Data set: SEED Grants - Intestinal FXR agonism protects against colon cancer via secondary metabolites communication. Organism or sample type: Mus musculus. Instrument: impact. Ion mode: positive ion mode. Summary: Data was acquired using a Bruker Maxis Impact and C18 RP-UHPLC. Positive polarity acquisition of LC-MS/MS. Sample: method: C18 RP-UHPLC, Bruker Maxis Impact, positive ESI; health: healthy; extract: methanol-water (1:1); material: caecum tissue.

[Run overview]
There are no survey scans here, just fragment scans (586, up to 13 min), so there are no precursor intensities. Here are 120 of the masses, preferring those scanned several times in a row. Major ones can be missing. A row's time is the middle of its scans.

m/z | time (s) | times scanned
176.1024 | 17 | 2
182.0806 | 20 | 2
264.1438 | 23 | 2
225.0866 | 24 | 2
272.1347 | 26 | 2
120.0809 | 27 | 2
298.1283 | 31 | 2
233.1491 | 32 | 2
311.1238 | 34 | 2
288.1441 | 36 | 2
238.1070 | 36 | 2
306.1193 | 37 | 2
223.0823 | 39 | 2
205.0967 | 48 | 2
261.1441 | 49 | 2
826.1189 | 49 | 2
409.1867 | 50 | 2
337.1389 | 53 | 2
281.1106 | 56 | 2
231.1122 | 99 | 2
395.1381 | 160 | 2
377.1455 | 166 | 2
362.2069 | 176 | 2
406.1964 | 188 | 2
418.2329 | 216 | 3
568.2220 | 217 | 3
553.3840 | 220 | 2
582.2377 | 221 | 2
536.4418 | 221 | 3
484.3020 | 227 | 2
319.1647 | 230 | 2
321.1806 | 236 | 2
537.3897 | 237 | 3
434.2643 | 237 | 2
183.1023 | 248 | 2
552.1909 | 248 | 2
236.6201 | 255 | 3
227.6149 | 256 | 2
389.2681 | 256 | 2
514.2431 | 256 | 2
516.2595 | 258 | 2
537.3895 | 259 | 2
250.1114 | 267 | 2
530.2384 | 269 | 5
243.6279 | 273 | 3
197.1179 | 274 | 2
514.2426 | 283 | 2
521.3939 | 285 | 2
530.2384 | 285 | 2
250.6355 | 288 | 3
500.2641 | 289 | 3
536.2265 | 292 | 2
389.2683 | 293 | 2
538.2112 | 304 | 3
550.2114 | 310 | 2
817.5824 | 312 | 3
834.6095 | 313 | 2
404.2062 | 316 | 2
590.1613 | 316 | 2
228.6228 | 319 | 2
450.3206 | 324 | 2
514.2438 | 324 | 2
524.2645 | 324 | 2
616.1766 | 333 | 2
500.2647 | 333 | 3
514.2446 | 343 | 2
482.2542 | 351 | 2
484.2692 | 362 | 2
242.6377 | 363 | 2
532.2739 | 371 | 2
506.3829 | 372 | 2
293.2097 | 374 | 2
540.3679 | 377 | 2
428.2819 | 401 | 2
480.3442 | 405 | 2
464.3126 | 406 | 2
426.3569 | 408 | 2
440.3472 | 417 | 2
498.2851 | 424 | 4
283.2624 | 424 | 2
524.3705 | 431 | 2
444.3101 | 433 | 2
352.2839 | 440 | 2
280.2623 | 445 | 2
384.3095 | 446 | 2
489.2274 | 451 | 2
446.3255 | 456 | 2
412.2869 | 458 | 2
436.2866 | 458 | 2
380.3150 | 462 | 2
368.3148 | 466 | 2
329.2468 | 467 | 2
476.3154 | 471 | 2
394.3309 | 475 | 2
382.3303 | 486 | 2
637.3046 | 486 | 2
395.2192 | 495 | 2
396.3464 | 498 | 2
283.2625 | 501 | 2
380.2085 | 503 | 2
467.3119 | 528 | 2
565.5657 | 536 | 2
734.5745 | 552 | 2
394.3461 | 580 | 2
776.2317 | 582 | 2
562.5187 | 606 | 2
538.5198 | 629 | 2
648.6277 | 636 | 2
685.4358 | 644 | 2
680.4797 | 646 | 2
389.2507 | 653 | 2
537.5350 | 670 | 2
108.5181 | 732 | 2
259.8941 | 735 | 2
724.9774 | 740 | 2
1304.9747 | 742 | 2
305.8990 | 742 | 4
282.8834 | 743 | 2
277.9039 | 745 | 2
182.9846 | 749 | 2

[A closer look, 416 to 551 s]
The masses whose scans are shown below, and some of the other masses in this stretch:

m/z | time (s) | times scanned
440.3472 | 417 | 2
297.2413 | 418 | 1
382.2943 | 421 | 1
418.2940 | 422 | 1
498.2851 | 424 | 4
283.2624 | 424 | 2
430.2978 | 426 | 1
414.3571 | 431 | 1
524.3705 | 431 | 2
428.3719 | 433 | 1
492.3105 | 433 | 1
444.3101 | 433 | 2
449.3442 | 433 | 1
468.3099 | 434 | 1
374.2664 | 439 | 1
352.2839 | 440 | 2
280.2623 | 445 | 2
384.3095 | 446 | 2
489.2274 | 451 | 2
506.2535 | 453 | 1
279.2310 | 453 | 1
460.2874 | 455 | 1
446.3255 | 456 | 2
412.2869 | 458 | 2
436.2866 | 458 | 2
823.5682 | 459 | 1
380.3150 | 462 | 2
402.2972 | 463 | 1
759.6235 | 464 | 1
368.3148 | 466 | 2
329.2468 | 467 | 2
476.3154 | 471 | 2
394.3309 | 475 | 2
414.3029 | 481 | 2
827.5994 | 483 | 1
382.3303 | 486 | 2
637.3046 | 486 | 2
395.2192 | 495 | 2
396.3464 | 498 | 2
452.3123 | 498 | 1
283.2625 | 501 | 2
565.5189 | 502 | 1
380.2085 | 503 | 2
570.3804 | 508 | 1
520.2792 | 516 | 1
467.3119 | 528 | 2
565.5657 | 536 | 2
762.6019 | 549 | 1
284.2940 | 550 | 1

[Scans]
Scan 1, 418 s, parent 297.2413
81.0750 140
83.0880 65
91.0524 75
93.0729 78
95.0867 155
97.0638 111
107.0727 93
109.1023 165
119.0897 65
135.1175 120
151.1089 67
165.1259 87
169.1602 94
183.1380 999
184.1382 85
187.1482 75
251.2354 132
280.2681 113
Ion formula C18H33O3+; adduct and structure open. Confidence 0.99.
Annotated peaks:
- 183.1380 = C11H19O2+
- 135.1175 = C10H15+

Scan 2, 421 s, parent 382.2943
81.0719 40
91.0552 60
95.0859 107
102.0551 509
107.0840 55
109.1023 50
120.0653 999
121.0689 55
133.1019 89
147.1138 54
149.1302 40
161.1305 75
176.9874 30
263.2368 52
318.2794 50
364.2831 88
FA 18:2 amide of threonine, C22H39NO4, [M+H]+ (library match).
Annotated peaks:
- 318.2794 = C21H36NO+ loss of CH2O2 + H2O
- 263.2368 = C18H31O+
- 133.1019 = C10H13+
- 120.0653 = C4H10NO3+
- 102.0551 = C4H8NO2+
- 95.0859 = C7H11+

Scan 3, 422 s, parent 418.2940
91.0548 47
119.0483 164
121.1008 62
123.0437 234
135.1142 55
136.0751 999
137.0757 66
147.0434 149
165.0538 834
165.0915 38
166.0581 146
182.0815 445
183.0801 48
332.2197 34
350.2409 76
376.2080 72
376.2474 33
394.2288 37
C25H40NO4+; most likely C25H39NO4 as [M+H]+. No structure assigned. Confidence 0.93.
Annotated peaks:
- 183.0801 = C13H11O+
- 182.0815 = C9H12NO3+
- 165.0538 = C9H9O3+
- 147.0434 = C9H7O2+
- 136.0751 = C8H10NO+
- 123.0437 = C7H7O2+
- 121.1008 = C9H13+
- 119.0483 = C8H7O+
- 91.0548 = C7H7+

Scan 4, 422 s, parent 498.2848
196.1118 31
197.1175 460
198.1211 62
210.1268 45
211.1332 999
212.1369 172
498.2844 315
Ion formula C24H45NNaO6S+; adduct and structure open. This ion alone may not settle the call. Confidence 0.91.
Annotated peaks:
- 498.2844 = C24H45NNaO6S+ precursor
- 211.1332 = C12H19O3+
- 210.1268 = C15H16N+
- 197.1175 = C11H17O3+

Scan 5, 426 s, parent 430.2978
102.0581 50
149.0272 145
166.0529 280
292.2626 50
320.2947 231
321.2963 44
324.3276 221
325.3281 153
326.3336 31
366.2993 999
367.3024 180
C23H44NO4S+; most likely C23H43NO4S as [M+H]+. No structure assigned. Confidence 0.99.
Annotated peaks:
- 366.2993 = C22H40NO3+ loss of CH4OS
- 320.2947 = C21H38NO+
- 292.2626 = C19H34NO+
- 166.0529 = C5H12NO3S+
- 149.0272 = C5H9O3S+

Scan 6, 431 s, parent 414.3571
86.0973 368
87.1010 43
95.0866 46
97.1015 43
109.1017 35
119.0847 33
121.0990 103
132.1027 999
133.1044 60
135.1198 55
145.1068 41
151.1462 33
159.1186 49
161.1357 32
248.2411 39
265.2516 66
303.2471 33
Ion formula C24H48NO4+; adduct and structure open. A better scan would help confirm this. Confidence 0.96.
Annotated peaks:
- 265.2516 = C18H33O+
- 132.1027 = C6H14NO2+
- 97.1015 = C7H13+
- 86.0973 = C5H12N+

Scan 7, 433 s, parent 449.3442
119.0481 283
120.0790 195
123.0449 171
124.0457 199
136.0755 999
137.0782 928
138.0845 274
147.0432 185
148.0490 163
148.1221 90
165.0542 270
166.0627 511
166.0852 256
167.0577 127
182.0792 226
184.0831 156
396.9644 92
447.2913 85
Fragments with one fitting formula: 136.0755 C8H10NO+.

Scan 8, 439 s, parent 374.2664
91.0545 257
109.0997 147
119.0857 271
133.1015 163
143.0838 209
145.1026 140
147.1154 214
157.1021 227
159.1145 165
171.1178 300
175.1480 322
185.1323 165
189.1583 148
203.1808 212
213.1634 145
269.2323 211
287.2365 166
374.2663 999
Likely the lipid FA 18:2 amide of alanine (C21H37NO3, [M+Na]+). This ion alone may not settle the call. Confidence 0.71.
Annotated peaks:
- 374.2663 = C21H37NNaO3+ precursor
- 287.2365 = C20H31O+
- 185.1323 = C14H17+
- 175.1480 = C13H19+
- 157.1021 = C12H13+
- 133.1015 = C10H13+
- 119.0857 = C9H11+
- 91.0545 = C7H7+

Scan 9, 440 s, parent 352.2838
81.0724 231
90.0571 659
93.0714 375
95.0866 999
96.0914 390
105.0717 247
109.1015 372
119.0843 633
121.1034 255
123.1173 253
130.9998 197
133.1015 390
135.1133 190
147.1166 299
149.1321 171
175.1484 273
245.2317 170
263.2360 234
Comes out with scan 8, and the two masses fit one molecule, C21H37NO3, as [M+Na]+ there and [M+H]+ here. So this ion is probably C21H38NO3+.

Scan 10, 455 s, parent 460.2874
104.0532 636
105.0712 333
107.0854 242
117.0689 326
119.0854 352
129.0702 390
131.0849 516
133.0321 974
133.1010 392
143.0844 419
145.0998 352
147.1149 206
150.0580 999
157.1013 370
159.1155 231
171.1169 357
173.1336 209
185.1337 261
Lipid FA 22:6 amide of methionine (C27H41NO3S, [M+H]+), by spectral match.
Annotated peaks:
- 171.1169 = C13H15+
- 157.1013 = C12H13+
- 150.0580 = C5H12NO2S+
- 133.1010 = C10H13+
- 133.0321 = C5H9O2S+
- 131.0849 = C10H11+
- 129.0702 = C10H9+
- 119.0854 = C9H11+
- 117.0689 = C9H9+
- 107.0854 = C8H11+
- 104.0532 = C4H10NS+

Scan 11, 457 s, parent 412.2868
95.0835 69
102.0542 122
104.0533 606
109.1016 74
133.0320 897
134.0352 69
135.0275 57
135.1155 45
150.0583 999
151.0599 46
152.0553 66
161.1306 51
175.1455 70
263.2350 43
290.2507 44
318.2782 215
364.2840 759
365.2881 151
Ion formula C23H42NO3S+; adduct and structure open. Confidence 1.00.
Annotated peaks:
- 364.2840 = C22H38NO3+ loss of CH4S
- 318.2782 = C21H36NO+ loss of C2H6O2S
- 290.2507 = C16H36NOS+
- 150.0583 = C5H12NO2S+
- 133.0320 = C5H9O2S+
- 109.1016 = C8H13+
- 104.0533 = C4H10NS+
- 102.0542 = C4H8NO2+

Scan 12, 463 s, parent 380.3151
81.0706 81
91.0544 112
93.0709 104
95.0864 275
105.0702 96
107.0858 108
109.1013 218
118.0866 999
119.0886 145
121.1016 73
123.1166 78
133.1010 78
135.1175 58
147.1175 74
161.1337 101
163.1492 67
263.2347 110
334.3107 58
Tentatively the lipid FA 18:2 amide of norvaline (C23H41NO3, [M+H]+). Confidence 0.56.
Annotated peaks:
- 334.3107 = C22H40NO+ loss of CH2O2
- 147.1175 = C11H15+
- 135.1175 = C10H15+
- 133.1010 = C10H13+
- 123.1166 = C9H15+
- 121.1016 = C9H13+
- 118.0866 = C5H12NO2+
- 109.1013 = C8H13+
- 107.0858 = C8H11+
- 105.0702 = C8H9+
- 95.0864 = C7H11+
- 91.0544 = C7H7+
- 81.0706 = C6H9+

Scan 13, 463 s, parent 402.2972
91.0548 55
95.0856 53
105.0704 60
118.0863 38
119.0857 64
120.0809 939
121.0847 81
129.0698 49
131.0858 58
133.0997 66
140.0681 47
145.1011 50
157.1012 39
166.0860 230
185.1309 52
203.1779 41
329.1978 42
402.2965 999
Elutes with scan 12, and the two masses fit one molecule, C23H41NO3, as [M+H]+ there and [M+Na]+ here. The ion is then C23H41NNaO3+.
Annotated peaks:
- 402.2965 = C23H41NNaO3+ precursor
- 166.0860 = C9H12NO2+
- 157.1012 = C12H13+
- 145.1011 = C11H13+
- 140.0681 = C5H11NNaO2+
- 131.0858 = C10H11+
- 129.0698 = C10H9+
- 120.0809 = C8H10N+
- 119.0857 = C9H11+
- 118.0863 = C5H12NO2+
- 105.0704 = C8H9+
- 95.0856 = C7H11+
- 91.0548 = C7H7+

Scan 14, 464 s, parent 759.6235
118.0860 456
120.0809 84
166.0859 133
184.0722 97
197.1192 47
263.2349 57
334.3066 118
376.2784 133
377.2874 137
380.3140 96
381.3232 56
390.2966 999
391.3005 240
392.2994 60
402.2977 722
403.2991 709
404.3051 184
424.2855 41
Elutes with scan 12, and the two masses fit one molecule, C23H41NO3, as [M+H]+ there and [2M+H]+ here. That would make the ion C46H83N2O6+.
Annotated peaks:
- 403.2991 = C29H39O+
- 166.0859 = C9H12NO2+
- 120.0809 = C8H10N+
- 118.0860 = C5H12NO2+

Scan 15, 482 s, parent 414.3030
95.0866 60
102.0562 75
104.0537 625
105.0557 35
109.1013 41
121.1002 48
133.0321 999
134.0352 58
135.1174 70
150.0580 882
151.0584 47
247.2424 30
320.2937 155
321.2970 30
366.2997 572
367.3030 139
[M+H]+ of FA 18:1 amide of methionine, C23H43NO3S; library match, given at the level the spectrum supports.
Annotated peaks:
- 366.2997 = C22H40NO3+ loss of CH4S
- 320.2937 = C21H38NO+ loss of C2H6O2S
- 247.2424 = C18H31+
- 150.0580 = C5H12NO2S+
- 135.1174 = C10H15+
- 133.0321 = C5H9O2S+
- 121.1002 = C9H13+
- 109.1013 = C8H13+
- 104.0537 = C4H10NS+

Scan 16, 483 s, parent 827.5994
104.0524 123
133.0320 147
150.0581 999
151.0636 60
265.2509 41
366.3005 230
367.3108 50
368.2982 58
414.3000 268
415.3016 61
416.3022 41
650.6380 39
Elutes with scan 15, and the two masses fit one molecule, C23H43NO3S, as [M+H]+ there and [2M+H]+ here. Tentatively the lipid FA 18:1 amide of methionine (C23H43NO3S, [2M+H]+). This ion alone may not settle the call. Confidence 0.62.
Annotated peaks:
- 414.3000 = C26H40NO3+
- 368.2982 = C22H42NOS+
- 367.3108 = C25H39N2+
- 366.3005 = C22H40NO3+
- 150.0581 = C5H12NO2S+
- 133.0320 = C5H9O2S+
- 104.0524 = C4H10NS+

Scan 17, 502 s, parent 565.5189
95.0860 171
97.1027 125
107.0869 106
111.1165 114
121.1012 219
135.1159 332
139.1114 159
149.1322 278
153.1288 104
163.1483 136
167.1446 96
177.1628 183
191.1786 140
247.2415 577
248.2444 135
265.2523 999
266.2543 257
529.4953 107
Ion formula C36H69O4+; adduct and structure open. Confidence 1.00.
Annotated peaks:
- 265.2523 = C18H33O+
- 247.2415 = C18H31+
- 191.1786 = C14H23+
- 177.1628 = C13H21+
- 163.1483 = C12H19+
- 149.1322 = C11H17+
- 139.1114 = C9H15O+
- 135.1159 = C10H15+
- 121.1012 = C9H13+
- 111.1165 = C8H15+
- 95.0860 = C7H11+

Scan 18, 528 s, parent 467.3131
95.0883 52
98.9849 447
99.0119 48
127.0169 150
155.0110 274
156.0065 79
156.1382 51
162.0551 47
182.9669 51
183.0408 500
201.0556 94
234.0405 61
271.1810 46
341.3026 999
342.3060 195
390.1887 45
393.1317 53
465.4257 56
C23H48O7P+; most likely C23H47O7P as [M+H]+. No structure assigned. A better scan would help confirm this. Confidence 0.73.
Ranked candidates for C23H47O7P [M+H]+:
- CCCCCCCCCCCCCCCCCC(=O)OCC(O)COP(=O)(O)OCC (in silico) (0.13)
- not listed (0.87)
Annotated peaks:
- 183.0408 = C5H12O5P+
- 155.0110 = C3H8O5P+
- 98.9849 = H4O4P+

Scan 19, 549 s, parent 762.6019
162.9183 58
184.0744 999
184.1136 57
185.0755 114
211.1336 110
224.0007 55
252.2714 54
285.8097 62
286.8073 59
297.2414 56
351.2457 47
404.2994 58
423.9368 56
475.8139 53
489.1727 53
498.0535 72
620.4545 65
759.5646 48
phosphatidylcholine; PC 34:0; C42H84NO8P; [M+H]+. Only the total of carbons and double bonds is known.
Annotated peaks:
- 297.2414 = C18H33O3+
- 211.1336 = C12H19O3+

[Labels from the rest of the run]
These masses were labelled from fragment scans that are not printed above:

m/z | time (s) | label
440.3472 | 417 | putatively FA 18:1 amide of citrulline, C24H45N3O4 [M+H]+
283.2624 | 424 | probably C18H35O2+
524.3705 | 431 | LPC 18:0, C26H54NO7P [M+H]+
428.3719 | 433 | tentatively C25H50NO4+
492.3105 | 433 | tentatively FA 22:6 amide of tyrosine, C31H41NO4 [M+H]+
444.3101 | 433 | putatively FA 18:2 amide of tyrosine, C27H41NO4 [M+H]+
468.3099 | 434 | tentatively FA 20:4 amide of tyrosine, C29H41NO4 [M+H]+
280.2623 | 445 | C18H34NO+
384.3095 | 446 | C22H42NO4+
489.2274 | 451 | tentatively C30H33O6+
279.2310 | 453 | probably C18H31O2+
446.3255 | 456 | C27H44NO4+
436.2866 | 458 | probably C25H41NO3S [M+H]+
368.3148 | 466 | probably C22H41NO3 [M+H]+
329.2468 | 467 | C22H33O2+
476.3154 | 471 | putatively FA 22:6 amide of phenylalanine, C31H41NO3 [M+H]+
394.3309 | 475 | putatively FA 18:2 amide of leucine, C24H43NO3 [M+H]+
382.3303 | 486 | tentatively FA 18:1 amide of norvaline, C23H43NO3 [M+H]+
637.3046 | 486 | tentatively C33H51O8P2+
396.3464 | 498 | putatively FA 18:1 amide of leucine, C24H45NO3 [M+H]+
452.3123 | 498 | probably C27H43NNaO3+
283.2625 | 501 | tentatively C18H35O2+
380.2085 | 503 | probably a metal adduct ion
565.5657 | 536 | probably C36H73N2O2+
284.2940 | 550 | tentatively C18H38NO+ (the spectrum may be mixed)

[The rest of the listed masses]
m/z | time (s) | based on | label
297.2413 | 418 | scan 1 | C18H33O3+
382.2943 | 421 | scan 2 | putatively FA 18:2 amide of threonine, C22H39NO4 [M+H]+
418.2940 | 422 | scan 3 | probably C25H39NO4 [M+H]+
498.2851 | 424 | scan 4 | probably C24H45NNaO6S+
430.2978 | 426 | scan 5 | probably C23H43NO4S [M+H]+
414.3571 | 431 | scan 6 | probably C24H48NO4+
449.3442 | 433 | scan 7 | unknown
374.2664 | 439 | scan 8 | likely FA 18:2 amide of alanine, C21H37NO3 [M+Na]+
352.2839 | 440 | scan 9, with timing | probably [M+H]+ of the molecule that gives 374.2664 (likely FA 18:2 amide of alanine)
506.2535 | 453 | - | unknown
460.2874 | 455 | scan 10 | putatively FA 22:6 amide of methionine, C27H41NO3S [M+H]+
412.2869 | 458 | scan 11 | C23H42NO3S+
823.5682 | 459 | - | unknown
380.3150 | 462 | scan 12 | tentatively FA 18:2 amide of norvaline, C23H41NO3 [M+H]+
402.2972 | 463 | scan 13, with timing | probably [M+Na]+ of the molecule that gives 380.3150 (tentatively FA 18:2 amide of norvaline)
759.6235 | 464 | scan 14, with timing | probably [2M+H]+ of the molecule that gives 380.3150 (tentatively FA 18:2 amide of norvaline)
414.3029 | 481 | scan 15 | putatively FA 18:1 amide of methionine, C23H43NO3S [M+H]+
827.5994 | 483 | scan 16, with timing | probably [2M+H]+ of the molecule that gives 414.3029 (putatively FA 18:1 amide of methionine)
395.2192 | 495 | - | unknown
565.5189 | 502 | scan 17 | C36H69O4+
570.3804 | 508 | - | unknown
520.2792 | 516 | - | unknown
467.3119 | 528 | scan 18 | probably C23H47O7P [M+H]+
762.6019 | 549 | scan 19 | PC 34:0, C42H84NO8P [M+H]+

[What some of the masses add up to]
- At 439 s, 2 masses probably come from one molecule, likely FA 18:2 amide of alanine (C21H37NO3): 374.2664 [M+Na]+ and 352.2839 [M+H]+.
- At 462 s, 3 masses probably come from one molecule, tentatively FA 18:2 amide of norvaline (C23H41NO3): 380.3150 [M+H]+, 402.2972 [M+Na]+ and 759.6235 [2M+H]+.
- At 481 s, 2 masses probably come from one molecule, putatively FA 18:1 amide of methionine (C23H43NO3S): 414.3029 [M+H]+ and 827.5994 [2M+H]+.